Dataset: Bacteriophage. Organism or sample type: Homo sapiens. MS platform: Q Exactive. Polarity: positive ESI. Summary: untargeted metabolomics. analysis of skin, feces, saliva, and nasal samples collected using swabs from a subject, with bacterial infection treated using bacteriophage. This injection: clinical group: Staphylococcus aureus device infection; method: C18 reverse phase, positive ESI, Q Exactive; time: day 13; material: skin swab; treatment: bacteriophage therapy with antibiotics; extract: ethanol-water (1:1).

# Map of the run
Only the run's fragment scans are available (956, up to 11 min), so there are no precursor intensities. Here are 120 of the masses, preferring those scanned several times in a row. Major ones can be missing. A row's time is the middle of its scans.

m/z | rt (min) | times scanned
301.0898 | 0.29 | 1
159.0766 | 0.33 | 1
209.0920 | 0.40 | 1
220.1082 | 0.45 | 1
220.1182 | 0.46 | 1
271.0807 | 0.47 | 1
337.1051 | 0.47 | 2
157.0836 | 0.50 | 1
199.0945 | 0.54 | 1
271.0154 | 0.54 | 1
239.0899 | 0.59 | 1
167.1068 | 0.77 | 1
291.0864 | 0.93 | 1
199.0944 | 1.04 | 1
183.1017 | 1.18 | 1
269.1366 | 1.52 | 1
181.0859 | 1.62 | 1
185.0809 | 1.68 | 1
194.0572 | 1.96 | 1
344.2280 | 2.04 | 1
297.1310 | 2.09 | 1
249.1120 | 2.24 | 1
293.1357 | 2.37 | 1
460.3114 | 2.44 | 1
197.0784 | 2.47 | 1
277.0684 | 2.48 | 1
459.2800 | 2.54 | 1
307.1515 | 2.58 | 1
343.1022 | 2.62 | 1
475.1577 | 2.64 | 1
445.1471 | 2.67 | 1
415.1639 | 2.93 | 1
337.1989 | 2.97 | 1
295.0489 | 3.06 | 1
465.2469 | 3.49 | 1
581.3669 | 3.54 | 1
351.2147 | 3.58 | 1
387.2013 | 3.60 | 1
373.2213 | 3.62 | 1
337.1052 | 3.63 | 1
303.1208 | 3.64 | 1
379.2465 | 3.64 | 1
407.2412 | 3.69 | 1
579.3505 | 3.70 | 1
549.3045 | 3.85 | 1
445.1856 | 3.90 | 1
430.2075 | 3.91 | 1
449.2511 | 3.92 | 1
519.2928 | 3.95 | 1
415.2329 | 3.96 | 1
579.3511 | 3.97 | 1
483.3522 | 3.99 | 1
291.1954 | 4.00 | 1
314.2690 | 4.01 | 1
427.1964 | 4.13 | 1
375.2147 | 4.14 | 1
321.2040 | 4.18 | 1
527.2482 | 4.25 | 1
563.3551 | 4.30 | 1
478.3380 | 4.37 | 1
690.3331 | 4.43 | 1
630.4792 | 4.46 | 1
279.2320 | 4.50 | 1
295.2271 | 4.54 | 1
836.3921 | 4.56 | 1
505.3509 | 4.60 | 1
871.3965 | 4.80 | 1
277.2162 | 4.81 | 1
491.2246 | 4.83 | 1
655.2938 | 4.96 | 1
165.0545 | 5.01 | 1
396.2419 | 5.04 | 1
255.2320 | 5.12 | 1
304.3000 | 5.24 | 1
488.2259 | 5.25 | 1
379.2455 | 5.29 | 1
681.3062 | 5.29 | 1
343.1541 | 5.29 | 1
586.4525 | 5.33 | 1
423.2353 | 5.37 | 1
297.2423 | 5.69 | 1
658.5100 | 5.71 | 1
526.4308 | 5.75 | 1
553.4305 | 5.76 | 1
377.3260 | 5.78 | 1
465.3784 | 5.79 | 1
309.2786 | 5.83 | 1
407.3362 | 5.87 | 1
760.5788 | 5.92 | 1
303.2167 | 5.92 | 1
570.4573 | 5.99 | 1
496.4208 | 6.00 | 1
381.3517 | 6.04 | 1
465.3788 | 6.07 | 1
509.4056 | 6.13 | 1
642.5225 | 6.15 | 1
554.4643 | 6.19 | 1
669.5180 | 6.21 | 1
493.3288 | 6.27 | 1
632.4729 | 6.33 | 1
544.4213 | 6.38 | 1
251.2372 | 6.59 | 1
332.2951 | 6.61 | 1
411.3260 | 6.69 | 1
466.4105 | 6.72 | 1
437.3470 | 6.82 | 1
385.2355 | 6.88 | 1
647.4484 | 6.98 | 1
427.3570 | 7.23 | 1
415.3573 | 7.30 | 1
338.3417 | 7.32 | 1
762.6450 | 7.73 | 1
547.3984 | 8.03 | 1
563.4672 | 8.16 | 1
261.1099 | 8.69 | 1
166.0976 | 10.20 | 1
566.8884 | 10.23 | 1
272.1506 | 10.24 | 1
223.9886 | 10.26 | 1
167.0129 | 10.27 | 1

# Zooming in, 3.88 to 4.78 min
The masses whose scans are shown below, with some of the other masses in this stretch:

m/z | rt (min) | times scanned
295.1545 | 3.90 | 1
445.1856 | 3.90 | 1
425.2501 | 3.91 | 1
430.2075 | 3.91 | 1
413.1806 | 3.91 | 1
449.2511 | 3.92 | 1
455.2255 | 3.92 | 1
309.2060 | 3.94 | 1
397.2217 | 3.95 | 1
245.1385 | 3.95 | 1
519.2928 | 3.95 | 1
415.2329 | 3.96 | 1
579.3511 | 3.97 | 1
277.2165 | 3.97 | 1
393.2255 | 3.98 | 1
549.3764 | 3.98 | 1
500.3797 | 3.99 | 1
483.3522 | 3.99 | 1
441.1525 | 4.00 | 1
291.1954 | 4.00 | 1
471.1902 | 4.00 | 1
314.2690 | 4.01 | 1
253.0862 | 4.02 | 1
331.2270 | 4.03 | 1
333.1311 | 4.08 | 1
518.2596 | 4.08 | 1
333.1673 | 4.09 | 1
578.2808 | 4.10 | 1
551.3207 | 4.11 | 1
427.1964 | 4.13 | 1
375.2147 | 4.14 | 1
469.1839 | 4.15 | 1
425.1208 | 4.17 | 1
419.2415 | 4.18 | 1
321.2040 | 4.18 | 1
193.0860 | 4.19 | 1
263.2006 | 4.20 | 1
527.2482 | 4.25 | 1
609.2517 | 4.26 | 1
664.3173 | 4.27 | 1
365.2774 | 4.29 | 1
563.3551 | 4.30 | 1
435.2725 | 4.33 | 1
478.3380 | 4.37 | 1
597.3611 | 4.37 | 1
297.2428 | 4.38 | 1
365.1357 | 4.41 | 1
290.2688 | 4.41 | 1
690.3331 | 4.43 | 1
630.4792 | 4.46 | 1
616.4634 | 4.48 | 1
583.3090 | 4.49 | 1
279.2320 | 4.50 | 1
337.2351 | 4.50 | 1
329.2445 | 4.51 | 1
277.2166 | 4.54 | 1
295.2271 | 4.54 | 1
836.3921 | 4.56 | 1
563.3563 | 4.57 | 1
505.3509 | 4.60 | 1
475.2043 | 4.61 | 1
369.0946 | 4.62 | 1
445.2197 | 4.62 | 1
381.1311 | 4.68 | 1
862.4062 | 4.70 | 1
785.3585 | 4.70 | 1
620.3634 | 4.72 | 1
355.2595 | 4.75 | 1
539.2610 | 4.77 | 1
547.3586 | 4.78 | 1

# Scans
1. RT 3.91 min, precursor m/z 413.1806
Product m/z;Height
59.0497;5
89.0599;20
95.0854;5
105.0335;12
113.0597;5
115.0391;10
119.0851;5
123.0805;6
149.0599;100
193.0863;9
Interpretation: Ion C20H29O9+, likely [M+H]+ of C20H28O9; structure open. Likely class: Benzene and substituted derivatives.

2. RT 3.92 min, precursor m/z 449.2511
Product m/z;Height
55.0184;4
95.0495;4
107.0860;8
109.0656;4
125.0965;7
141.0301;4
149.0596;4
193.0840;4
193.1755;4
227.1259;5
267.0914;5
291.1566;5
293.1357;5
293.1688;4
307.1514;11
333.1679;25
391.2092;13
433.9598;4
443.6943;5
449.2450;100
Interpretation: Tentative formulas, best first: C23H38NaO7+ 0.58. If right, neutral C23H38O7, [M+Na]+. If C23H38NaO7+: assigned ions: 391.2092 C20H32NaO6+, 333.1679 C17H26NaO5+, 307.1514 C15H24NaO5+.

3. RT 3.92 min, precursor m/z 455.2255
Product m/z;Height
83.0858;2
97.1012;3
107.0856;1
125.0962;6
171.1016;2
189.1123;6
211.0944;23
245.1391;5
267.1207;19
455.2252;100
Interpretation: Assigned product ions: 267.1207 C12H20NaO5+, 211.0944 C9H16NaO4+, 189.1123 C9H17O4+, 125.0962 C8H13O+. Best ion formula, uncertain: C21H36NaO9+.

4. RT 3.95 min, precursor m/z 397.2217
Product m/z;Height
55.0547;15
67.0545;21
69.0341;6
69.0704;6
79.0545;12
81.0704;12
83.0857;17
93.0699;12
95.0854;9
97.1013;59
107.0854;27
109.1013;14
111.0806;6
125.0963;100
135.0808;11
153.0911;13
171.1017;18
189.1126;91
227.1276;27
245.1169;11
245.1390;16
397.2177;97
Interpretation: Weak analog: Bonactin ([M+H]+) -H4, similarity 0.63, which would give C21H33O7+. Tentative formulas, best first: C21H33O7+ 0.78. If C21H33O7+: assigned product ions: 189.1126 C9H17O4+, 125.0963 C8H13O+, 107.0854 C8H11+, 97.1013 C7H13+.

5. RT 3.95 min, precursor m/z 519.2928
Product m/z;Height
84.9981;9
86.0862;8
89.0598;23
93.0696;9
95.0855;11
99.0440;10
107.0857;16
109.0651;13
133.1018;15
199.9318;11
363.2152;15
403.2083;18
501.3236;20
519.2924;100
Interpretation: Peaks explained: 403.2083 C21H32NaO6+, 363.2152 C19H32NaO5+, 107.0857 C8H11+. Best ion formula, uncertain: C27H44NaO8+.

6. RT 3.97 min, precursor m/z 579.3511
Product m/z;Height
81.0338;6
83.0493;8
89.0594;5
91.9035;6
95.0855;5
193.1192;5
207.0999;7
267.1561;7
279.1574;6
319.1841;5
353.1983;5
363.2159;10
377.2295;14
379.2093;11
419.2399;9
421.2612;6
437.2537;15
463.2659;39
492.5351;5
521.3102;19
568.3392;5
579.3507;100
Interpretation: Best ion formula, uncertain: C30H52NaO9+.

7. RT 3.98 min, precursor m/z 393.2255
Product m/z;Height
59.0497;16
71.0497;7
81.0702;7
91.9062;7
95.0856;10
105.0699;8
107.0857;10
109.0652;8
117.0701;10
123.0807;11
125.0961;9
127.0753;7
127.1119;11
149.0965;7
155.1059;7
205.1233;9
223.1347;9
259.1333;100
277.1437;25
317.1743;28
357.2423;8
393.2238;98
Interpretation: Best ion formula, uncertain: C20H34NaO6+. Another ion of the same compound would help confirm this.

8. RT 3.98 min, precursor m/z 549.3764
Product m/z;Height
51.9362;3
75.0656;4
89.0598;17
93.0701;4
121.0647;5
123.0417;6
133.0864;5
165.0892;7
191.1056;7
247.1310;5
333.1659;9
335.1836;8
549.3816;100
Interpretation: Small ions: 133.0864 C6H13O3+, 121.0647 C8H9O+, 93.0701 C7H9+, 89.0598 C4H9O2+. Commonly read as 133.0864 (polyethylene glycol unit), 89.0598 (polyethylene glycol unit), though other structures fit.

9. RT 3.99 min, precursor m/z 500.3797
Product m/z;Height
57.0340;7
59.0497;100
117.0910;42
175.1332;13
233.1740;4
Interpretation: Fragment formulas: 233.1740 C12H25O4+, 175.1332 C9H19O3+, 117.0910 C6H13O2+, 59.0497 C3H7O+, 57.0340 C3H5O+. Likely PPG (8), CC(O)COC(C)COC(C)COC(C)COC(C)COC(C)COC(C)COC(C)CO (C24H50O9, [M+NH4]+). Likely class: Organooxygen compounds.
Ranked candidates for C24H50O9 [M+NH4]+:
- PPG (8), CC(O)COC(C)COC(C)COC(C)COC(C)COC(C)COC(C)COC(C)CO (72%)
- CC(O)COC(C)COC(C)COC(C)COCC(C)OCC(C)OCC(C)OCC(C)O (6%)
- none of these (22%)

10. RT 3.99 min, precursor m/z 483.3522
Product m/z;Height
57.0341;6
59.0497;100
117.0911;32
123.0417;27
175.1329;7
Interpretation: Comes out with scan 9, and the two masses fit one molecule, C24H50O9, as [M+NH4]+ there and [M+H]+ here. Peaks explained: 175.1329 C9H19O3+, 117.0911 C6H13O2+, 59.0497 C3H7O+, 57.0341 C3H5O+. [M+H]+, C24H50O9, CC(O)COC(C)COC(C)COC(C)COC(C)COC(C)COC(C)COC(C)CO, PPG (8) [level 2]

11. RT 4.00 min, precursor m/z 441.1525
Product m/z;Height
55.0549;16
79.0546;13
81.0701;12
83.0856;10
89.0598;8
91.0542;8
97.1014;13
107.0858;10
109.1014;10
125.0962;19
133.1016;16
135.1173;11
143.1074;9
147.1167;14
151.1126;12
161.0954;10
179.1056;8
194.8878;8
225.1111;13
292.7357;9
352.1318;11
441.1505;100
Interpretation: Peaks explained: 133.1016 C10H13+, 125.0962 C8H13O+, 55.0549 C4H7+. Best ion formula, uncertain: C22H26NaO8+.

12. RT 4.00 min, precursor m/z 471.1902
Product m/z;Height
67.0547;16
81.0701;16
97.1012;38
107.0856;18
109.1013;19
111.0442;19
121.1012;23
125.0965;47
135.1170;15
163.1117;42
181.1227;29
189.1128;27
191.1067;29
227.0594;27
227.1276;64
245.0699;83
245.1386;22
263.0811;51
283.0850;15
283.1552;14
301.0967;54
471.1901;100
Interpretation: Small ions: 163.1117 C11H15O+, 125.0965 C8H13O+, 121.1012 C9H13+, 111.0442 C6H7O2+, 97.1012 C7H13+.

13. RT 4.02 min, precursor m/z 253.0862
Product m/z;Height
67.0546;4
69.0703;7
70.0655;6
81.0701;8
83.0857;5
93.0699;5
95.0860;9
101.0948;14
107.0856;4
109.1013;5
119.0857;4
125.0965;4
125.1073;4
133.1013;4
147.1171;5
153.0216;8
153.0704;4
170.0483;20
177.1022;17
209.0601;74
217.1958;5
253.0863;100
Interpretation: Peaks explained: 209.0601 C14H9O2+, 153.0704 C12H9+. Best ion formula, uncertain: C16H13O3+.

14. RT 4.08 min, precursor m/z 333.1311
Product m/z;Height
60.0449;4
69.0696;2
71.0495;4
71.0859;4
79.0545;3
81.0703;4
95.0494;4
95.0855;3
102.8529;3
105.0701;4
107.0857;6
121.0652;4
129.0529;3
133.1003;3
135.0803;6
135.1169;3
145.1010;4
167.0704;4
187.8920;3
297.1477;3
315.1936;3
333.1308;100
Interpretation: Assigned product ions: 135.0803 C9H11O+, 107.0857 C8H11+, 81.0703 C6H9+. Best ion formula, uncertain: C16H22NaO6+.

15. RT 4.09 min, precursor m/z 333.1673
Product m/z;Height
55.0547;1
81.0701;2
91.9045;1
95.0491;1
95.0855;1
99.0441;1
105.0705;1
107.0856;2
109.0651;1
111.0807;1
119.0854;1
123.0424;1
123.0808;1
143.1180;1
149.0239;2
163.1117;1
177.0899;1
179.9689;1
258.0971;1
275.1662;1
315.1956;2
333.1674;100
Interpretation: Assigned ions: 149.0239 C8H5O3+, 123.0424 C5H8NaO2+, 107.0856 C8H11+, 81.0701 C6H9+. Best ion formula, uncertain: C17H26NaO5+.
Ranked candidates for C17H26O5 [M+Na]+:
- 3-Hydroxy-6,8-dimethoxy-7(11)-eremophilen-12,8-olide, COC1C2=C(C)C(=O)OC2(OC)CC2CCC(O)C(C)C21C (8%)
- C=C(C(=O)O)C(CC(=O)OCC)CC1(C)C(=O)CCCC1C (5%)
- none of these (87%)

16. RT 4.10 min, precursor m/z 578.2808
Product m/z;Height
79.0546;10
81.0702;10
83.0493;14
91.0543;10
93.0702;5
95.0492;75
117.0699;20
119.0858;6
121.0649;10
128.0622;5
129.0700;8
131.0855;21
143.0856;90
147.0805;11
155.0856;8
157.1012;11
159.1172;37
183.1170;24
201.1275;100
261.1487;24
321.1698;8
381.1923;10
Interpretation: Assigned product ions: 201.1275 C14H17O+, 143.0856 C11H11+, 95.0492 C6H7O+. Ion C26H44NO13+, likely [M+NH4]+ of C26H40O13; structure open.

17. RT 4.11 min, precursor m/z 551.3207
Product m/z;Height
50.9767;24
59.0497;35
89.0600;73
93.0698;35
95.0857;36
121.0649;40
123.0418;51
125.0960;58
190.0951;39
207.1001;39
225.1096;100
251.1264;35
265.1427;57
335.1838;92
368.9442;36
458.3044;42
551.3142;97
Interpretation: Small ions: 125.0960 C8H13O+, 121.0649 C8H9O+, 95.0857 C7H11+, 93.0698 C7H9+, 89.0600 C4H9O2+. Commonly read as 89.0600 (polyethylene glycol unit), though other structures fit.

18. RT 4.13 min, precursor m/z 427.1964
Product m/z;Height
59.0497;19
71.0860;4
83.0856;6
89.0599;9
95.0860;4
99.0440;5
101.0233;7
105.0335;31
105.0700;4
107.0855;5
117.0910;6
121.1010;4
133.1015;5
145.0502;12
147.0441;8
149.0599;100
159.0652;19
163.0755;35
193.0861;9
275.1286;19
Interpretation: Best ion formula, uncertain: C21H31O9+. Another ion of the same compound would help confirm this.

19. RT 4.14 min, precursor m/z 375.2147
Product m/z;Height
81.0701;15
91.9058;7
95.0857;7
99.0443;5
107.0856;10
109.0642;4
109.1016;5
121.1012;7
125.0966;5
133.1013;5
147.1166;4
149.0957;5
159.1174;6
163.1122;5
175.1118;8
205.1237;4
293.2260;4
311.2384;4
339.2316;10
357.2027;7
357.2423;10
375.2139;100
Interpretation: Assigned product ions: 175.1118 C12H15O+, 107.0856 C8H11+, 81.0701 C6H9+. Ion C20H32NaO5+, likely [M+Na]+ of C20H32O5; structure open.
Ranked candidates for C20H32O5 [M+Na]+:
- Thromboxane A2, CCCCCC(O)C=CC1OC2CC(O2)C1CC=CCCCC(=O)O (19%)
- none of these (81%)

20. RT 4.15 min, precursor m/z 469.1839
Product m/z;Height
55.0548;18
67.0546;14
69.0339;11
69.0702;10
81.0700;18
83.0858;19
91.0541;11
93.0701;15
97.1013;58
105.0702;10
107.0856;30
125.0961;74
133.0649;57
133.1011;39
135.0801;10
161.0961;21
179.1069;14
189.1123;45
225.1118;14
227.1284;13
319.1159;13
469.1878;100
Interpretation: Tentative formulas, best first: C19H34O11P+ 0.44; C24H30NaO8+ 0.16. Small ions: 133.1011 C10H13+, 125.0961 C8H13O+, 107.0856 C8H11+, 97.1013 C7H13+, 83.0858 C6H11+.

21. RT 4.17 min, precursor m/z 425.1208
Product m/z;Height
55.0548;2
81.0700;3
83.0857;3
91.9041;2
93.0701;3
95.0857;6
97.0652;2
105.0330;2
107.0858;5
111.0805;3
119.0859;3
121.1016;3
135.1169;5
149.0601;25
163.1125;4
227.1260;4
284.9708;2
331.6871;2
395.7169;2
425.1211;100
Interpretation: Best ion formula, uncertain: C21H22NaO8+. This scan alone may not settle the call.

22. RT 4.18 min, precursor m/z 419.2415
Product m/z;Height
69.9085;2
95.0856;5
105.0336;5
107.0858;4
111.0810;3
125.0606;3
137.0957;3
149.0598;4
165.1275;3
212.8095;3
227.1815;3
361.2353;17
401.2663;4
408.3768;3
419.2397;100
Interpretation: Best ion formula, uncertain: C22H36NaO6+. This scan alone may not settle the call.

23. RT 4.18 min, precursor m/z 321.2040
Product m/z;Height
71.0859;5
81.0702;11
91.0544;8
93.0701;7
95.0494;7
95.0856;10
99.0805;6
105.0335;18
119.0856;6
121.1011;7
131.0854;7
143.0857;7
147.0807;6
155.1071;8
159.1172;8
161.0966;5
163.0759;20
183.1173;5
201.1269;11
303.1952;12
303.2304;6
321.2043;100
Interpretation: Small ions: 155.1071 C9H15O2+, 95.0856 C7H11+, 95.0494 C6H7O+, 91.0544 C7H7+, 81.0702 C6H9+. Commonly read as 91.0544 (benzyl or tropylium), though other structures fit.

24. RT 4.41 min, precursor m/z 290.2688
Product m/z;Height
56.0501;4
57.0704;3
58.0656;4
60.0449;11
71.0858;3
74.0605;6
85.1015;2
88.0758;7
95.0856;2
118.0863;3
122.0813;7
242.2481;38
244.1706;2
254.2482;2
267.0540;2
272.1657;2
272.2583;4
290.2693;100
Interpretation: Fragments: 242.2481 C15H32NO+, 88.0758 C4H10NO+, 60.0449 C2H6NO+. Ion formula C16H36NO3+; adduct and structure open.

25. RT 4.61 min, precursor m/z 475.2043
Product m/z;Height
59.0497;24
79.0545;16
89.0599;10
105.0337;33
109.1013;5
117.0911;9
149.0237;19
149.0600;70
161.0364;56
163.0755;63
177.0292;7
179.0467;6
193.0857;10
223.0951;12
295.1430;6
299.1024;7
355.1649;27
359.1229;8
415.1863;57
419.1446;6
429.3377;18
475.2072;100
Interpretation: Small ions: 117.0911 C6H13O2+, 109.1013 C8H13+, 89.0599 C4H9O2+, 79.0545 C6H7+, 59.0497 C3H7O+.

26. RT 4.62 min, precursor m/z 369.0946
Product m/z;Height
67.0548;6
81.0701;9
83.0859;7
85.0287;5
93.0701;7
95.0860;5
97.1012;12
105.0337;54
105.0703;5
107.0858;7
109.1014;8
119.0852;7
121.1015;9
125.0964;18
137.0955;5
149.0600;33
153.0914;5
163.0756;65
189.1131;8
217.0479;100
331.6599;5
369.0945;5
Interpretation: Tentative formulas, best first: C13H22O10P+ 0.52; C18H18NaO7+ 0.35. If C13H22O10P+: assigned ions: 217.0479 C5H14O7P+, 163.0756 C10H11O2+.

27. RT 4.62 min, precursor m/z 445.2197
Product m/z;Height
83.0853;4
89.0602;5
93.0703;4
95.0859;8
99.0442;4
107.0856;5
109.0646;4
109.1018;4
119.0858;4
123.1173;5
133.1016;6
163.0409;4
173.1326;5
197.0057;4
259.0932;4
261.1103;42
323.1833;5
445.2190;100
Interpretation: Fragments: 323.1833 C16H28NaO5+, 261.1103 C13H18NaO4+, 173.1326 C13H17+, 133.1016 C10H13+, 107.0856 C8H11+, 95.0859 C7H11+. Best ion formula, uncertain: C23H34NaO7+.

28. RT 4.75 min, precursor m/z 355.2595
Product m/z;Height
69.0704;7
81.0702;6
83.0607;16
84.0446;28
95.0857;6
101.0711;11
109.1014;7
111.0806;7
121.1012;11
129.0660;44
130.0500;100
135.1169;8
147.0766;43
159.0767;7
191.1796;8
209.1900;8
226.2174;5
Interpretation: Fragments: 130.0500 C5H8NO3+, 129.0660 C5H9N2O2+. Ion C19H35N2O4+, likely [M+H]+ of C19H34N2O4; structure open.

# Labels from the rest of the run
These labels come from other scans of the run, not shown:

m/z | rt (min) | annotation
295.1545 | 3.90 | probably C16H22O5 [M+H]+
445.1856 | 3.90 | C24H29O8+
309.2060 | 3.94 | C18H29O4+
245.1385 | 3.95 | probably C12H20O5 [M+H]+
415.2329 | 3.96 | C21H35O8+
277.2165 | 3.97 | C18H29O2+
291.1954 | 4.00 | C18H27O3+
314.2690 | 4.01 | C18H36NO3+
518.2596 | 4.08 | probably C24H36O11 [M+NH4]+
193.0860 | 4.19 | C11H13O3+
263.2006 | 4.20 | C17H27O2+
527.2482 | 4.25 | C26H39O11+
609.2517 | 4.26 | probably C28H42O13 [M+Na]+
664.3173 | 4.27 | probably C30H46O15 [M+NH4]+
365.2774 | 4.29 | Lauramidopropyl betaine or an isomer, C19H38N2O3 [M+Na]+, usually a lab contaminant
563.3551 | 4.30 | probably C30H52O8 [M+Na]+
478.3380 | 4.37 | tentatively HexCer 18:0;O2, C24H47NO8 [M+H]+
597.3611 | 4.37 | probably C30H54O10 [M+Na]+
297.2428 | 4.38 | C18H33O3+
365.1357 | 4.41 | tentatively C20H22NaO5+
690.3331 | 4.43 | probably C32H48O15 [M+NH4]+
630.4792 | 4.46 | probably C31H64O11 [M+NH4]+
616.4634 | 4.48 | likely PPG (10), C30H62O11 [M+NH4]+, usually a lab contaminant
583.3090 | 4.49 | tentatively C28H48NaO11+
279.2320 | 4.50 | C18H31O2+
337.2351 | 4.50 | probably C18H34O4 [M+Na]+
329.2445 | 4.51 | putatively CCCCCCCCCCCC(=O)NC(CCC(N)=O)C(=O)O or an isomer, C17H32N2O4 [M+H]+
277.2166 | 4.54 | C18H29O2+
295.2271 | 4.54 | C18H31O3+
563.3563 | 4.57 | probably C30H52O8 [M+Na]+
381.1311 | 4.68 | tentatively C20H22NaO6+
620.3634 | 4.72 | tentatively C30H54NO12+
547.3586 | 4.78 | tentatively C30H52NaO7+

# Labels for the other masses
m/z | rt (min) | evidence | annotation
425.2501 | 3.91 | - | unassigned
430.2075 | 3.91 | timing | probably [M+NH4]+ of the molecule that gives 413.1806 (C20H28O9)
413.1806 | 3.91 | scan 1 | probably C20H28O9 [M+H]+
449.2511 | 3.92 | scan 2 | unassigned
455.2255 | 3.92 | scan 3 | tentatively C21H36NaO9+
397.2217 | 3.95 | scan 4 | unassigned
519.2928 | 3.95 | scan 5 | tentatively C27H44NaO8+
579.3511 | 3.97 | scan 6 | tentatively C30H52NaO9+
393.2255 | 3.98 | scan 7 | tentatively C20H34NaO6+
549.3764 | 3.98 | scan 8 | unassigned
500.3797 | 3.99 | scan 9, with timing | probably [M+NH4]+ of the molecule that gives 483.3522 (putatively PPG (8)), usually a lab contaminant
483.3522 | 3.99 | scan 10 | putatively PPG (8), C24H50O9 [M+H]+, usually a lab contaminant
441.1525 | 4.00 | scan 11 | tentatively C22H26NaO8+
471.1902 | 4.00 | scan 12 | unassigned
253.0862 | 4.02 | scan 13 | tentatively C16H13O3+
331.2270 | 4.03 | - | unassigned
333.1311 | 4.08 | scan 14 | tentatively C16H22NaO6+
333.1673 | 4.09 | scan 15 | tentatively C17H26NaO5+
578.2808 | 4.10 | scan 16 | probably C26H40O13 [M+NH4]+
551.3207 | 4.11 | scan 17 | unassigned
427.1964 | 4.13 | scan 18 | tentatively C21H31O9+
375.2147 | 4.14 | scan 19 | probably C20H32O5 [M+Na]+
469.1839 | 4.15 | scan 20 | unassigned
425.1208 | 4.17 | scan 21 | tentatively C21H22NaO8+
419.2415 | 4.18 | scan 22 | tentatively C22H36NaO6+
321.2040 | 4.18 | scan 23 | unassigned
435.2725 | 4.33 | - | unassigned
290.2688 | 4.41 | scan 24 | C16H36NO3+
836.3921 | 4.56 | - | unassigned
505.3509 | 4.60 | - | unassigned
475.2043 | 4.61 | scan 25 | unassigned
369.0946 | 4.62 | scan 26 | unassigned
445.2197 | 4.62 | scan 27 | tentatively C23H34NaO7+
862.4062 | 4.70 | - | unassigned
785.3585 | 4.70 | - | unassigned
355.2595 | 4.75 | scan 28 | probably C19H34N2O4 [M+H]+
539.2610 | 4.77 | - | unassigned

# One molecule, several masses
- At 3.91 min, 2 masses probably come from one molecule, C20H28O9: 413.1806 [M+H]+ and 430.2075 [M+NH4]+.
- At 3.99 min, 2 masses probably come from one molecule, putatively PPG (8) (C24H50O9), usually a lab contaminant: 483.3522 [M+H]+ and 500.3797 [M+NH4]+.